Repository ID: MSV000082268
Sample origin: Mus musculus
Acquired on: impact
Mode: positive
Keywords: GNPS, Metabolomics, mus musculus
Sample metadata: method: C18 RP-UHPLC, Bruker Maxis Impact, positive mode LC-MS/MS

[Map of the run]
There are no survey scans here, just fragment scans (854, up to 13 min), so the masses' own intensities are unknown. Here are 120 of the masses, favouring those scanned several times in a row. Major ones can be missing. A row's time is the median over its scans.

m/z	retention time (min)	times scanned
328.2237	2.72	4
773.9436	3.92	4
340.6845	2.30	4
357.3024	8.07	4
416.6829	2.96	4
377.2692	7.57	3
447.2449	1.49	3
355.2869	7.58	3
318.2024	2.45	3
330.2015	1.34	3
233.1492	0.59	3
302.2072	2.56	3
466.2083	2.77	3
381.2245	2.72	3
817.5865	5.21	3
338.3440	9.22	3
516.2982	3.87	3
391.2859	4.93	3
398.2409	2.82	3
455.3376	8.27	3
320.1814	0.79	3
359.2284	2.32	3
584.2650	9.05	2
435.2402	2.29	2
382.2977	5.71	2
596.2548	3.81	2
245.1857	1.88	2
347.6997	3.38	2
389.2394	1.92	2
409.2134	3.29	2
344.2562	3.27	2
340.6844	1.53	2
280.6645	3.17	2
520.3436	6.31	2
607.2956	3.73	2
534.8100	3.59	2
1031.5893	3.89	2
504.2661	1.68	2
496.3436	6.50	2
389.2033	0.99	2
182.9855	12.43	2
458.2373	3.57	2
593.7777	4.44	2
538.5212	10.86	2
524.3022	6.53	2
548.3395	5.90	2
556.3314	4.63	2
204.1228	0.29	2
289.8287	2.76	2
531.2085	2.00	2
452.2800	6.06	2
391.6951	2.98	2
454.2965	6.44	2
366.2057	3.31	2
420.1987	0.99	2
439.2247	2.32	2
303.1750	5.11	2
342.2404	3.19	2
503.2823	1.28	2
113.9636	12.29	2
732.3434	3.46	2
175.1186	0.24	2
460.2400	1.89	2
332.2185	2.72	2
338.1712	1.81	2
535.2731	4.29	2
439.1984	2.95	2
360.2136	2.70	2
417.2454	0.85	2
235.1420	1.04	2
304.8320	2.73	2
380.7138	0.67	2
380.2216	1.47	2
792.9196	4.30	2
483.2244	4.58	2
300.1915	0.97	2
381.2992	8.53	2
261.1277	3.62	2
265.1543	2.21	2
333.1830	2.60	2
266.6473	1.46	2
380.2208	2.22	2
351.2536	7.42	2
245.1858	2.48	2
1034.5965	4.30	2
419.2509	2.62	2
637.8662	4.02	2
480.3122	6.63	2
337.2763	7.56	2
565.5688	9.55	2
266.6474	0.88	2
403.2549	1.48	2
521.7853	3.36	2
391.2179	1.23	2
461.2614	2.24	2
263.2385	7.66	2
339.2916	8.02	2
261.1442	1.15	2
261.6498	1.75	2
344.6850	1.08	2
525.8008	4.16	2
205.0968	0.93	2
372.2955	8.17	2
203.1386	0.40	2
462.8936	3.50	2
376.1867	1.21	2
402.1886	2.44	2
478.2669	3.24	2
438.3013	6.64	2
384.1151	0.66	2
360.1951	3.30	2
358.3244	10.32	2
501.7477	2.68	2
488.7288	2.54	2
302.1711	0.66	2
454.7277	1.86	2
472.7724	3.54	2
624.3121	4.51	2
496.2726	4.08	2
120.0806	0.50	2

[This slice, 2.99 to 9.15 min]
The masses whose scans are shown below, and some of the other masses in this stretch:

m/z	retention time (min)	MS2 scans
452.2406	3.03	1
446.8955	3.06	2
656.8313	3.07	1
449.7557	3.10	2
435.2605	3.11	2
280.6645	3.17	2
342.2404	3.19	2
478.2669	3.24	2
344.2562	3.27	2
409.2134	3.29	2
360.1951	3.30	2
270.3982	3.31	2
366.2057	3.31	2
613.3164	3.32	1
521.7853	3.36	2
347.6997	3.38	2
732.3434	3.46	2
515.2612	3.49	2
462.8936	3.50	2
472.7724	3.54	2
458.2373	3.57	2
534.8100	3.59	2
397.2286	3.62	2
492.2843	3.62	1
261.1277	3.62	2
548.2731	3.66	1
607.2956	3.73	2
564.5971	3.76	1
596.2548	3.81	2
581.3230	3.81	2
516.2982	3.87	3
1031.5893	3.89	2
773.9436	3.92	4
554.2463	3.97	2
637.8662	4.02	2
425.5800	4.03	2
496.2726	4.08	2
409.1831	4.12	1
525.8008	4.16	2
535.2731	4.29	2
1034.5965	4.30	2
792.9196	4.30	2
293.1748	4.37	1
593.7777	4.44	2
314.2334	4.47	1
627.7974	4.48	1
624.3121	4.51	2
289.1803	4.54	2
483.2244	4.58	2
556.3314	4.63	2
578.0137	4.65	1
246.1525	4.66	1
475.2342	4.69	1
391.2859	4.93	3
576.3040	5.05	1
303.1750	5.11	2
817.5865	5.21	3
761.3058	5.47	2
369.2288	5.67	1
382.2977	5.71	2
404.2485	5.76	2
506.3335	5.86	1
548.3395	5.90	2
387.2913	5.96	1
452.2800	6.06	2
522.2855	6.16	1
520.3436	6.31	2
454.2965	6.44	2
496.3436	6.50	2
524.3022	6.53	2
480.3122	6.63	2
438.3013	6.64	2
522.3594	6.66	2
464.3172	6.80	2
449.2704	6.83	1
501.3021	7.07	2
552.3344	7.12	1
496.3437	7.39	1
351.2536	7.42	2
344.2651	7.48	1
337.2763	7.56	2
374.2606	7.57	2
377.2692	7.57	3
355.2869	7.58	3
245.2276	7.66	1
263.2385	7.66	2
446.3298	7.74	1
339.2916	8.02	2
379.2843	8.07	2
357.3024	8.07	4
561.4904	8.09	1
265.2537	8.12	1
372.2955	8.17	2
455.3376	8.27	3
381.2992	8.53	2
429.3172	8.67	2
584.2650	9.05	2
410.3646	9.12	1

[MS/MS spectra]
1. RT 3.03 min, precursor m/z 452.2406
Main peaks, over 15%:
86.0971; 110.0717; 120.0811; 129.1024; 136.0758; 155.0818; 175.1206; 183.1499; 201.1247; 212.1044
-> Best ion formula, uncertain: C20H35N3NaO7+. This ion alone may not settle the call. Estimated probability 0.82.
Fragment ions: 86.0971 = C5H12N+; 110.0717 = C5H8N3+; 136.0758 = C8H10NO+; 175.1206 = C9H16N2Na+; 183.1499 = C10H19N2O+

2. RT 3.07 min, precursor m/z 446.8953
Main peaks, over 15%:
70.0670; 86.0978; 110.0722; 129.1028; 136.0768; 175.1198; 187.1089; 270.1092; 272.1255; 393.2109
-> Low-mass fragments fit 86.0978 C5H12N+, 70.0670 C4H8N+. No confident formula. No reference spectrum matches.

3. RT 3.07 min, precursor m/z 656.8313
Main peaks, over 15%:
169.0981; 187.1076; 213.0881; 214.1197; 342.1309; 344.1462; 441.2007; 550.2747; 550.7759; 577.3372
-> No confident formula. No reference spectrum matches.

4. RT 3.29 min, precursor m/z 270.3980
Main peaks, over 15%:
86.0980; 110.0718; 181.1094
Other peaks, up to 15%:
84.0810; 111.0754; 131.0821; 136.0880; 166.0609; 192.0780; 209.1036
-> No confident formula. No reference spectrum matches.

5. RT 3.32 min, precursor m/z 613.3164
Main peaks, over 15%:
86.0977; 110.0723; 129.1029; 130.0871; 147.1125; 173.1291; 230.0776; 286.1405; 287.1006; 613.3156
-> Low-mass fragments fit 86.0977 C5H12N+. No confident formula. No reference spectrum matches.

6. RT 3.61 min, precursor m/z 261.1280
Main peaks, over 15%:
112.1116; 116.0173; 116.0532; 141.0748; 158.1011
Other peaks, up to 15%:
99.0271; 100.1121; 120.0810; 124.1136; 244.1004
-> Ion formula C11H21N2O3S+; adduct and structure open. Estimated probability 1.00. Class: Carboxylic acids and derivatives.
Fragment ions: 99.0271 = C5H7S+; 100.1121 = C6H14N+; 112.1116 = C7H14N+; 116.0173 = C4H6NOS+; 116.0532 = C5H10NS+; 124.1136 = C8H14N+; 141.0748 = C8H13S+; 158.1011 = C8H16NS+; 244.1004 = C11H18NO3S+

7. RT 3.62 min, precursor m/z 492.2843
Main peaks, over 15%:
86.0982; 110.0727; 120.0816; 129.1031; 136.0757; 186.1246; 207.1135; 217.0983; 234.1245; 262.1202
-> Ion C24H38N5O6+, likely [M+H]+ of C24H37N5O6; structure open. Estimated probability 0.91. Class: Polypeptides.
Fragment ions: 86.0982 = C5H12N+; 136.0757 = C8H10NO+; 186.1246 = C8H16N3O2+; 207.1135 = C11H15N2O2+; 217.0983 = C12H13N2O2+; 234.1245 = C12H16N3O2+
Structure candidates for C24H37N5O6 [M+H]+, most likely first: CCC(C)C(NC(=O)C(NC(=O)C(CC(N)=O)NC(=O)C(N)Cc1ccccc1)C(C)C)C(=O)O (in silico) (9%); CC(C)CC(NC(=O)C(NC(=O)C(CC(N)=O)NC(=O)C(N)Cc1ccccc1)C(C)C)C(=O)O (in silico) (7%); none of these (84%)

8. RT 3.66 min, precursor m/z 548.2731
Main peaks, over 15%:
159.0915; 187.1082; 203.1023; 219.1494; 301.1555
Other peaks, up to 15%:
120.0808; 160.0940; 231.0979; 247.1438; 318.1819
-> Ion C26H38N5O8+, likely [M+H]+ of C26H37N5O8; structure open. Estimated probability 0.97. Class: Polypeptides.
Fragment ions: 159.0915 = C10H11N2+; 187.1082 = C8H15N2O3+; 203.1023 = C8H15N2O4+; 219.1494 = C13H19N2O+; 231.0979 = C9H15N2O5+; 247.1438 = C14H19N2O2+; 301.1555 = C17H21N2O3+; 318.1819 = C17H24N3O3+

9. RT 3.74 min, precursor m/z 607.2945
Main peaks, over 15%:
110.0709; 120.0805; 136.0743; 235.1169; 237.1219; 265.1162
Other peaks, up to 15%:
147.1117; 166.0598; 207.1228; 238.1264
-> Low-mass fragments fit 147.1117 C6H15N2O2+. No confident formula. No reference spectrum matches.

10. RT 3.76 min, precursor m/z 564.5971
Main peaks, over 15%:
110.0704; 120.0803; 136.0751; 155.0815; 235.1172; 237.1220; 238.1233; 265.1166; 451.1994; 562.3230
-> No confident formula. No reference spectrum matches.

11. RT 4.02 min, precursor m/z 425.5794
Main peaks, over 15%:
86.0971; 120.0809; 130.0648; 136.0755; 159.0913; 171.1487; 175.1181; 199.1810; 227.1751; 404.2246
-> Low-mass fragments fit 86.0971 C5H12N+. No confident formula. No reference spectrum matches.

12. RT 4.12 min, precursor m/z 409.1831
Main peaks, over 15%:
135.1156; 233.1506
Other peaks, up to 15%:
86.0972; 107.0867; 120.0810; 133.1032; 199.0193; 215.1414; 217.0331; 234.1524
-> Ion C19H30NaO8+, likely [M+Na]+ of C19H30O8; structure open. Estimated probability 0.92.
Fragment ions: 107.0867 = C8H11+; 133.1032 = C10H13+; 233.1506 = C13H22NaO2+

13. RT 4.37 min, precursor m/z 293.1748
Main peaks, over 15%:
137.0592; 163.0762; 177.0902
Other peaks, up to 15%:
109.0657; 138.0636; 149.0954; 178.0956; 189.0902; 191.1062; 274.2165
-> Ion C17H25O4+, likely [M+H]+ of C17H24O4; structure open. Estimated probability 0.97.
Fragment ions: 109.0657 = C7H9O+; 137.0592 = C8H9O2+; 163.0762 = C10H11O2+; 177.0902 = C11H13O2+; 189.0902 = C12H13O2+; 191.1062 = C12H15O2+
Structure candidates for C17H24O4 [M+H]+, most likely first: Cc1cc(O)cc2c1OC(C)(CCCC(C)C(=O)O)CC2 (12%); Cc1cc(O)cc2c1OC(C)(CCC=C(CO)CO)CC2 (7%); none of these (81%)

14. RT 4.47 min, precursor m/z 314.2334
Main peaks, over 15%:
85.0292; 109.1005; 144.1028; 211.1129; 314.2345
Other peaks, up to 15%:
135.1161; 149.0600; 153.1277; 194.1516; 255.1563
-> Fragments are those of a acylcarnitine. Mass fits CAR 10:1, C17H31NO4, as [M+H]+.
Fragment ions: 85.0292 = C4H5O2+; 109.1005 = C8H13+; 135.1161 = C10H15+; 144.1028 = C7H14NO2+; 149.0600 = C9H9O2+; 153.1277 = C10H17O+; 314.2345 = precursor

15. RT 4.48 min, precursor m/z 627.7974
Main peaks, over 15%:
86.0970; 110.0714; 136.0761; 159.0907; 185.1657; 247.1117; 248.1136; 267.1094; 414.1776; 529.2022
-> Low-mass fragments fit 86.0970 C5H12N+. No confident formula. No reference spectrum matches.

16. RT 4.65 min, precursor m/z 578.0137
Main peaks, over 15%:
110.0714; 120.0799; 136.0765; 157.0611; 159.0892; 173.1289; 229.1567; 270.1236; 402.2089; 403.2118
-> No confident formula. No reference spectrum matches.

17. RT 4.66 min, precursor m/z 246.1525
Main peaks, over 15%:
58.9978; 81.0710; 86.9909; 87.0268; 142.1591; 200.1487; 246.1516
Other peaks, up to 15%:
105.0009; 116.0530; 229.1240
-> Ion formula C12H24NO2S+; adduct and structure open. Estimated probability 1.00. Class: Carboxylic acids and derivatives.
Fragment ions: 81.0710 = C6H9+; 86.9909 = C3H3OS+; 87.0268 = C4H7S+; 105.0009 = C3H5O2S+; 116.0530 = C5H10NS+; 142.1591 = C9H20N+; 200.1487 = C11H22NS+; 229.1240 = C12H21O2S+; 246.1516 = precursor

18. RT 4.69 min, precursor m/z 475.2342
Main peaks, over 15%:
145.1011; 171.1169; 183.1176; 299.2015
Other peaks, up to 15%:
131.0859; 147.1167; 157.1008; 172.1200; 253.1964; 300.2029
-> Ion C26H35O8+, likely [M+H]+ of C26H34O8; structure open. Estimated probability 0.92.
Fragment ions: 131.0859 = C10H11+; 145.1011 = C11H13+; 147.1167 = C11H15+; 157.1008 = C12H13+; 171.1169 = C13H15+; 183.1176 = C14H15+; 253.1964 = C19H25+; 299.2015 = C20H27O2+

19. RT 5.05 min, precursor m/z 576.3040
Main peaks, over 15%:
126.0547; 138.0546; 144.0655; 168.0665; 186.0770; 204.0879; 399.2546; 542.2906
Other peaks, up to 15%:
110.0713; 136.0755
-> Best ion formula, uncertain: C27H46NO12+. Estimated probability 0.75.
Fragment ions: 126.0547 = C6H8NO2+; 136.0755 = C8H10NO+; 138.0546 = C7H8NO2+; 144.0655 = C6H10NO3+; 168.0665 = C8H10NO3+; 186.0770 = C8H12NO4+; 204.0879 = C8H14NO5+; 399.2546 = C25H35O4+

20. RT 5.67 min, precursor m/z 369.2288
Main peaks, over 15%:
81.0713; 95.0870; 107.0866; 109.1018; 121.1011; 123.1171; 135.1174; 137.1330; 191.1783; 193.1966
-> Mass differences fit C6H8O6 to 193.1966. Tentative formulas, best first: C20H33O6+ 0.86; C21H29N4O2+ 0.11. Assuming C20H33O6+: assigned product ions: 193.1966 C14H25+, 191.1783 C14H23+, 137.1330 C10H17+, 135.1174 C10H15+, 123.1171 C9H15+, 121.1011 C9H13+, 109.1018 C8H13+, 107.0866 C8H11+, 95.0870 C7H11+, 81.0713 C6H9+. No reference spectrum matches.

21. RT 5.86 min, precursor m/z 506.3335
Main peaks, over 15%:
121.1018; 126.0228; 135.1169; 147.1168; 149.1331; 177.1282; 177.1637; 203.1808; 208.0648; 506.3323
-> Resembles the [M+H-2H2O]+ spectrum of Tauro-Obeticholic acid (CCC1C(O)C2C3CCC(C(C)CCC(=O)NCCS(=O)(=O)O)C3(C)CCC2C2(C)CCC(O)CC12, m/z 492.3142); the precursor differs by +CH2. Ion formula C29H48NO4S+. Probably one more CH2 (methylated form or homolog); the site is not known. Treat the relationship as a lead only.
Fragment ions: 121.1018 = C9H13+; 126.0228 = C2H8NO3S+; 135.1169 = C10H15+; 147.1168 = C11H15+; 149.1331 = C11H17+; 177.1282 = C12H17O+; 177.1637 = C13H21+; 208.0648 = C7H14NO4S+; 506.3323 = precursor

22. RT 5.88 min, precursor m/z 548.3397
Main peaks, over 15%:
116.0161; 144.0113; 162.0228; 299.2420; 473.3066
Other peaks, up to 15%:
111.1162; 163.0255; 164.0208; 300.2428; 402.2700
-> Mass differences fit C2H5NO2 to 473.3066. Low-mass fragments fit 111.1162 C8H15+. No confident formula. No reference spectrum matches.

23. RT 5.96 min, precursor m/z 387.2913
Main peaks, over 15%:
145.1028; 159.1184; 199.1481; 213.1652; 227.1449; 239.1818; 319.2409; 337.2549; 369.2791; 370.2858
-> Ion formula C25H39O3+; adduct and structure open. Estimated probability 1.00. Class: Steroids and steroid derivatives.
Fragment ions: 145.1028 = C11H13+; 159.1184 = C12H15+; 199.1481 = C15H19+; 213.1652 = C16H21+; 227.1449 = C16H19O+; 239.1818 = C18H23+; 319.2409 = C24H31+; 337.2549 = C24H33O+; 369.2791 = C25H37O2+

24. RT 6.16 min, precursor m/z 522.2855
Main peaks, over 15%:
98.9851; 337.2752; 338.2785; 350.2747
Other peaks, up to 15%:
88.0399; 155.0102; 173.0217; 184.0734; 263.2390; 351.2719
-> Ion formula C24H45NO9P+; adduct and structure open. Estimated probability 1.00. Class: Glycerophospholipids.
Fragment ions: 88.0399 = C3H6NO2+; 98.9851 = H4O4P+; 155.0102 = C3H8O5P+; 184.0734 = C5H15NO4P+; 263.2390 = C18H31O+; 337.2752 = C21H37O3+; 351.2719 = C18H39O6+

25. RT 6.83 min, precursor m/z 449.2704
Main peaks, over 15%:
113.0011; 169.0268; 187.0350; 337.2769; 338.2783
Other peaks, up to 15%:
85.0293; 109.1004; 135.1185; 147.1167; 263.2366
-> Ion C22H42O7P+, likely [M+H]+ of C22H41O7P; structure open. Estimated probability 0.93. Class: Glycerophospholipids.
Fragment ions: 85.0293 = C4H5O2+; 109.1004 = C8H13+; 113.0011 = CH6O4P+; 135.1185 = C10H15+; 147.1167 = C11H15+; 187.0350 = C4H12O6P+; 263.2366 = C18H31O+; 337.2769 = C21H37O3+
Structure candidates for C22H41O7P [M+H]+, most likely first: CCCCCC=CCC=CCCCCCCCC(=O)OCC(O)COP(=O)(O)OC (48%); CCCCCC=CCC=CCCCCCCCC(=O)OC(CO)COP(=O)(O)OC (in silico) (5%); none of these (47%)

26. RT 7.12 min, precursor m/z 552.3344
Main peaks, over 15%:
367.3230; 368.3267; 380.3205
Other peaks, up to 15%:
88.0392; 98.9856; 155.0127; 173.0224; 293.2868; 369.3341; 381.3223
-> Ion formula C26H51NO9P+; adduct and structure open. Estimated probability 1.00. Class: Glycerophospholipids.
Fragment ions: 88.0392 = C3H6NO2+; 98.9856 = H4O4P+; 293.2868 = C20H37O+; 367.3230 = C23H43O3+; 369.3341 = C23H45O3+

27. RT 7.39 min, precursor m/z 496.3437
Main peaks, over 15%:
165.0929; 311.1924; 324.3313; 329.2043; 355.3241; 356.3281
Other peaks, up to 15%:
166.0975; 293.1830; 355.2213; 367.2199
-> Fragments are those of a lysophosphatidylethanolamine. Mass fits LPE 19:0, C24H50NO7P, as [M+H]+.
Fragment ions: 165.0929 = C10H13O2+; 355.2213 = C16H36O6P+; 355.3241 = C22H43O3+

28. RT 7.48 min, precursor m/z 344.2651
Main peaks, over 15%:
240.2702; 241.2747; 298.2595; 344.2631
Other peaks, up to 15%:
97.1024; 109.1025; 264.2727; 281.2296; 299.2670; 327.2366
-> Ion C19H38NO2S+, likely [M+H]+ of C19H37NO2S; structure open. Estimated probability 0.97. Class: Carboxylic acids and derivatives.
Fragment ions: 97.1024 = C7H13+; 109.1025 = C8H13+; 240.2702 = C16H34N+; 281.2296 = C18H33S+; 298.2595 = C18H36NS+; 327.2366 = C19H35O2S+; 344.2631 = precursor
Structure candidates for C19H37NO2S [M+H]+, most likely first: CCCCCCCCCCCCCCCC1NC(C(=O)O)CS1 (in silico) (21%); none of these (79%)

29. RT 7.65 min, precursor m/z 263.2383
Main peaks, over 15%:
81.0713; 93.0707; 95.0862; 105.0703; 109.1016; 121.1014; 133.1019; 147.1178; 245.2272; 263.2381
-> Ion formula C18H31O+; adduct and structure open. Estimated probability 1.00. Class: Fatty Acyls.
Fragment ions: 81.0713 = C6H9+; 93.0707 = C7H9+; 95.0862 = C7H11+; 105.0703 = C8H9+; 109.1016 = C8H13+; 121.1014 = C9H13+; 133.1019 = C10H13+; 147.1178 = C11H15+; 245.2272 = C18H29+; 263.2381 = precursor

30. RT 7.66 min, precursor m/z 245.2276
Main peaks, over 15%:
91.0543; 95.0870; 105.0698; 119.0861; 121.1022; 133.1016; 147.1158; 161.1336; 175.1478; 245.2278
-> Ion formula C18H29+; adduct and structure open. Estimated probability 1.00.
Fragment ions: 91.0543 = C7H7+; 95.0870 = C7H11+; 105.0698 = C8H9+; 119.0861 = C9H11+; 121.1022 = C9H13+; 133.1016 = C10H13+; 147.1158 = C11H15+; 161.1336 = C12H17+; 175.1478 = C13H19+; 245.2278 = precursor

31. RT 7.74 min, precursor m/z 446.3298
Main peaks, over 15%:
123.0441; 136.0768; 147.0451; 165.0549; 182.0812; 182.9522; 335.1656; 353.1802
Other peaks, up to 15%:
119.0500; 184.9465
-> Ion formula C27H44NO4+; adduct and structure open. Estimated probability 1.00. Class: Carboxylic acids and derivatives.
Fragment ions: 119.0500 = C8H7O+; 123.0441 = C7H7O2+; 136.0768 = C8H10NO+; 147.0451 = C9H7O2+; 165.0549 = C9H9O3+; 182.0812 = C9H12NO3+

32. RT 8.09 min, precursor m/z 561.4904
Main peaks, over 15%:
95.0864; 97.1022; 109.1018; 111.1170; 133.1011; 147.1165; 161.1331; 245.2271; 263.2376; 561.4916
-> Ion formula C36H65O4+; adduct and structure open. Estimated probability 1.00. Class: Fatty Acyls.
Fragment ions: 95.0864 = C7H11+; 97.1022 = C7H13+; 109.1018 = C8H13+; 111.1170 = C8H15+; 133.1011 = C10H13+; 147.1165 = C11H15+; 161.1331 = C12H17+; 245.2271 = C18H29+; 263.2376 = C18H31O+; 561.4916 = precursor

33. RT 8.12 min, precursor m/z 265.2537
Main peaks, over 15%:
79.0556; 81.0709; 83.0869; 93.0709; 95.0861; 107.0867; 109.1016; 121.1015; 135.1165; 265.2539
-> Ion formula C18H33O+; adduct and structure open. Estimated probability 1.00.
Fragment ions: 79.0556 = C6H7+; 81.0709 = C6H9+; 83.0869 = C6H11+; 93.0709 = C7H9+; 95.0861 = C7H11+; 107.0867 = C8H11+; 109.1016 = C8H13+; 121.1015 = C9H13+; 135.1165 = C10H15+; 265.2539 = precursor

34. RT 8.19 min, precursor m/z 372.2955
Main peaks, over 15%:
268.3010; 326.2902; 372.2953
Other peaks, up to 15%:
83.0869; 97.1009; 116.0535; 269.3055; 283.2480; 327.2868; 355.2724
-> Ion C21H42NO2S+, likely [M+H]+ of C21H41NO2S; structure open. Estimated probability 0.94. Class: Carboxylic acids and derivatives.
Fragment ions: 83.0869 = C6H11+; 97.1009 = C7H13+; 116.0535 = C5H10NS+; 268.3010 = C18H38N+; 283.2480 = C18H35S+; 326.2902 = C20H40NS+; 372.2953 = precursor
Structure candidates for C21H41NO2S [M+H]+, most likely first: CCCCCCCCCCCCCCCCCC1NC(C(=O)O)CS1 (in silico) (22%); none of these (78%)

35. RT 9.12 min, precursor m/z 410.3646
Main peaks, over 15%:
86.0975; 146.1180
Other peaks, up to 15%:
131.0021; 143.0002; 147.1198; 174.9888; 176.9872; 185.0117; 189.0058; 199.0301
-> [M+H]+ of C25H47NO3; a weak lead is CCCCCCCCC=CCCCCCCCC(=O)NC(CC(C)C)C(=O)OC or something close to it. Estimated probability 0.57. Class: Carboxylic acids and derivatives.
Fragment ions: 86.0975 = C5H12N+; 146.1180 = C7H16NO2+

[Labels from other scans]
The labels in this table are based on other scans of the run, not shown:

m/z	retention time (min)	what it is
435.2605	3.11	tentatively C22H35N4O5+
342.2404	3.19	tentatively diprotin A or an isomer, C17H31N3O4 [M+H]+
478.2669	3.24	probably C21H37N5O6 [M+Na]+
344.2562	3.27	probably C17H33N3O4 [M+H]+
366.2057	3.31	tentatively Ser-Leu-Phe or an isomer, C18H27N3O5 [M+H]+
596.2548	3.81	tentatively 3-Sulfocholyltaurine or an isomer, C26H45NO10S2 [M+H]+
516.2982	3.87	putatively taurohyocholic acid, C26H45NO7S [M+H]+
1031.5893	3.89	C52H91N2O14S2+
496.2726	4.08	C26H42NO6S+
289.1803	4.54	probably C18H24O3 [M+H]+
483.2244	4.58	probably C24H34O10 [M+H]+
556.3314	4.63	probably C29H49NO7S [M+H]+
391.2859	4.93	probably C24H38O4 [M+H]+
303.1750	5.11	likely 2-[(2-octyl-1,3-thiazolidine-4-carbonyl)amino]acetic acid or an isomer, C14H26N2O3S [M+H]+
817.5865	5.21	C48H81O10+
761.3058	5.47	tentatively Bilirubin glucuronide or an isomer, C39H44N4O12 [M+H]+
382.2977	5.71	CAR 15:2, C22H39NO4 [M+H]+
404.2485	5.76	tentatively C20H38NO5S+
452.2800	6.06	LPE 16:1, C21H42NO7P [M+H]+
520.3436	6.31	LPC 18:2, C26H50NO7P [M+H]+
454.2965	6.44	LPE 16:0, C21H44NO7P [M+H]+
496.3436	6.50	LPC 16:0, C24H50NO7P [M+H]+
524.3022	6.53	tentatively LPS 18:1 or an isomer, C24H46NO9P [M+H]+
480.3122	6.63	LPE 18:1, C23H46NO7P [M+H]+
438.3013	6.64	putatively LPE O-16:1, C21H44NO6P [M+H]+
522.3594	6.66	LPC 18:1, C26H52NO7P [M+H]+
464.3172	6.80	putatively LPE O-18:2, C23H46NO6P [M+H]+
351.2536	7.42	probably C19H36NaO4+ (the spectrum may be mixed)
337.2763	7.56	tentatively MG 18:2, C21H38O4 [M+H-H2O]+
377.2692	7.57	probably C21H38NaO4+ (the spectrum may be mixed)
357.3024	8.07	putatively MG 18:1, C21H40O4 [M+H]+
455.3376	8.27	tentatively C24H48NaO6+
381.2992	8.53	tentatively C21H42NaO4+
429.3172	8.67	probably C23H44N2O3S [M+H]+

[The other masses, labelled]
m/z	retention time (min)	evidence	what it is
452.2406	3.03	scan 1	tentatively C20H35N3NaO7+
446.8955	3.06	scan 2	unknown
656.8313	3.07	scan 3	unknown
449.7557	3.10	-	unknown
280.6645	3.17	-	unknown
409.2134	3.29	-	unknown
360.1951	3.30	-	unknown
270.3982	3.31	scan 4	unknown
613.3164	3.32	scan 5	unknown
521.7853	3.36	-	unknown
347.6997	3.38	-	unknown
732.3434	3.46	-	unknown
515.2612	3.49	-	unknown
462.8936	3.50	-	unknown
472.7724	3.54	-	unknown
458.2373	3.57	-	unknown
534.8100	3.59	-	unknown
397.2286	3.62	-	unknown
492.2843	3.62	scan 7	probably C24H37N5O6 [M+H]+
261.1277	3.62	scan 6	C11H21N2O3S+
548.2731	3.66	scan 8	probably C26H37N5O8 [M+H]+
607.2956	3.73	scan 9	unknown
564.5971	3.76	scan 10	unknown
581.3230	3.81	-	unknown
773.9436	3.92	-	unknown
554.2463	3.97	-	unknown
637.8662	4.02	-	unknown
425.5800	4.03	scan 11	unknown
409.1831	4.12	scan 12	probably C19H30O8 [M+Na]+
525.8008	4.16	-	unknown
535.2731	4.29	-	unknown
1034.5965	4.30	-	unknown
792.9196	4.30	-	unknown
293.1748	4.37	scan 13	probably C17H24O4 [M+H]+
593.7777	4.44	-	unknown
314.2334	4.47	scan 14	CAR 10:1, C17H31NO4 [M+H]+
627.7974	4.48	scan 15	unknown
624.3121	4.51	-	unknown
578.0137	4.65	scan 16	unknown
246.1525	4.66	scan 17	C12H24NO2S+
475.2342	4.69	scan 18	probably C26H34O8 [M+H]+
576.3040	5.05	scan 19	tentatively C27H46NO12+
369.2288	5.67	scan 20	unknown
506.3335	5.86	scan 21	C29H48NO4S+
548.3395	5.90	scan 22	unknown
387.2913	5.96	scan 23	C25H39O3+
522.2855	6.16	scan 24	C24H45NO9P+
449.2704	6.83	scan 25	probably C22H41O7P [M+H]+
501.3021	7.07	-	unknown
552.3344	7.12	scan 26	C26H51NO9P+
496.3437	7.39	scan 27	LPE 19:0, C24H50NO7P [M+H]+
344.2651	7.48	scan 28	probably C19H37NO2S [M+H]+
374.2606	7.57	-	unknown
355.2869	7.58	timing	probably [M+H]+ of the molecule that gives 337.2763 (tentatively MG 18:2)
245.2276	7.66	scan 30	C18H29+
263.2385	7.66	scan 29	C18H31O+
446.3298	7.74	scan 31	C27H44NO4+
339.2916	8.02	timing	probably [M+H-H2O]+ of the molecule that gives 357.3024 (putatively MG 18:1)
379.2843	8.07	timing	probably [M+Na]+ of the molecule that gives 357.3024 (putatively MG 18:1)
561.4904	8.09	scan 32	C36H65O4+
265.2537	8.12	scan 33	C18H33O+
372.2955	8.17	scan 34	probably C21H41NO2S [M+H]+
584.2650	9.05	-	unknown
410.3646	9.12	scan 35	tentatively CCCCCCCCC=CCCCCCCCC(=O)NC(CC(C)C)C(=O)OC or an isomer, C25H47NO3 [M+H]+

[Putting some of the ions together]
- At 7.56 min, 2 masses probably come from one molecule, tentatively MG 18:2 (C21H38O4): 337.2763 [M+H-H2O]+ and 355.2869 [M+H]+.
- At 8.07 min, 3 masses probably come from one molecule, putatively MG 18:1 (C21H40O4): 357.3024 [M+H]+, 379.2843 [M+Na]+ and 339.2916 [M+H-H2O]+.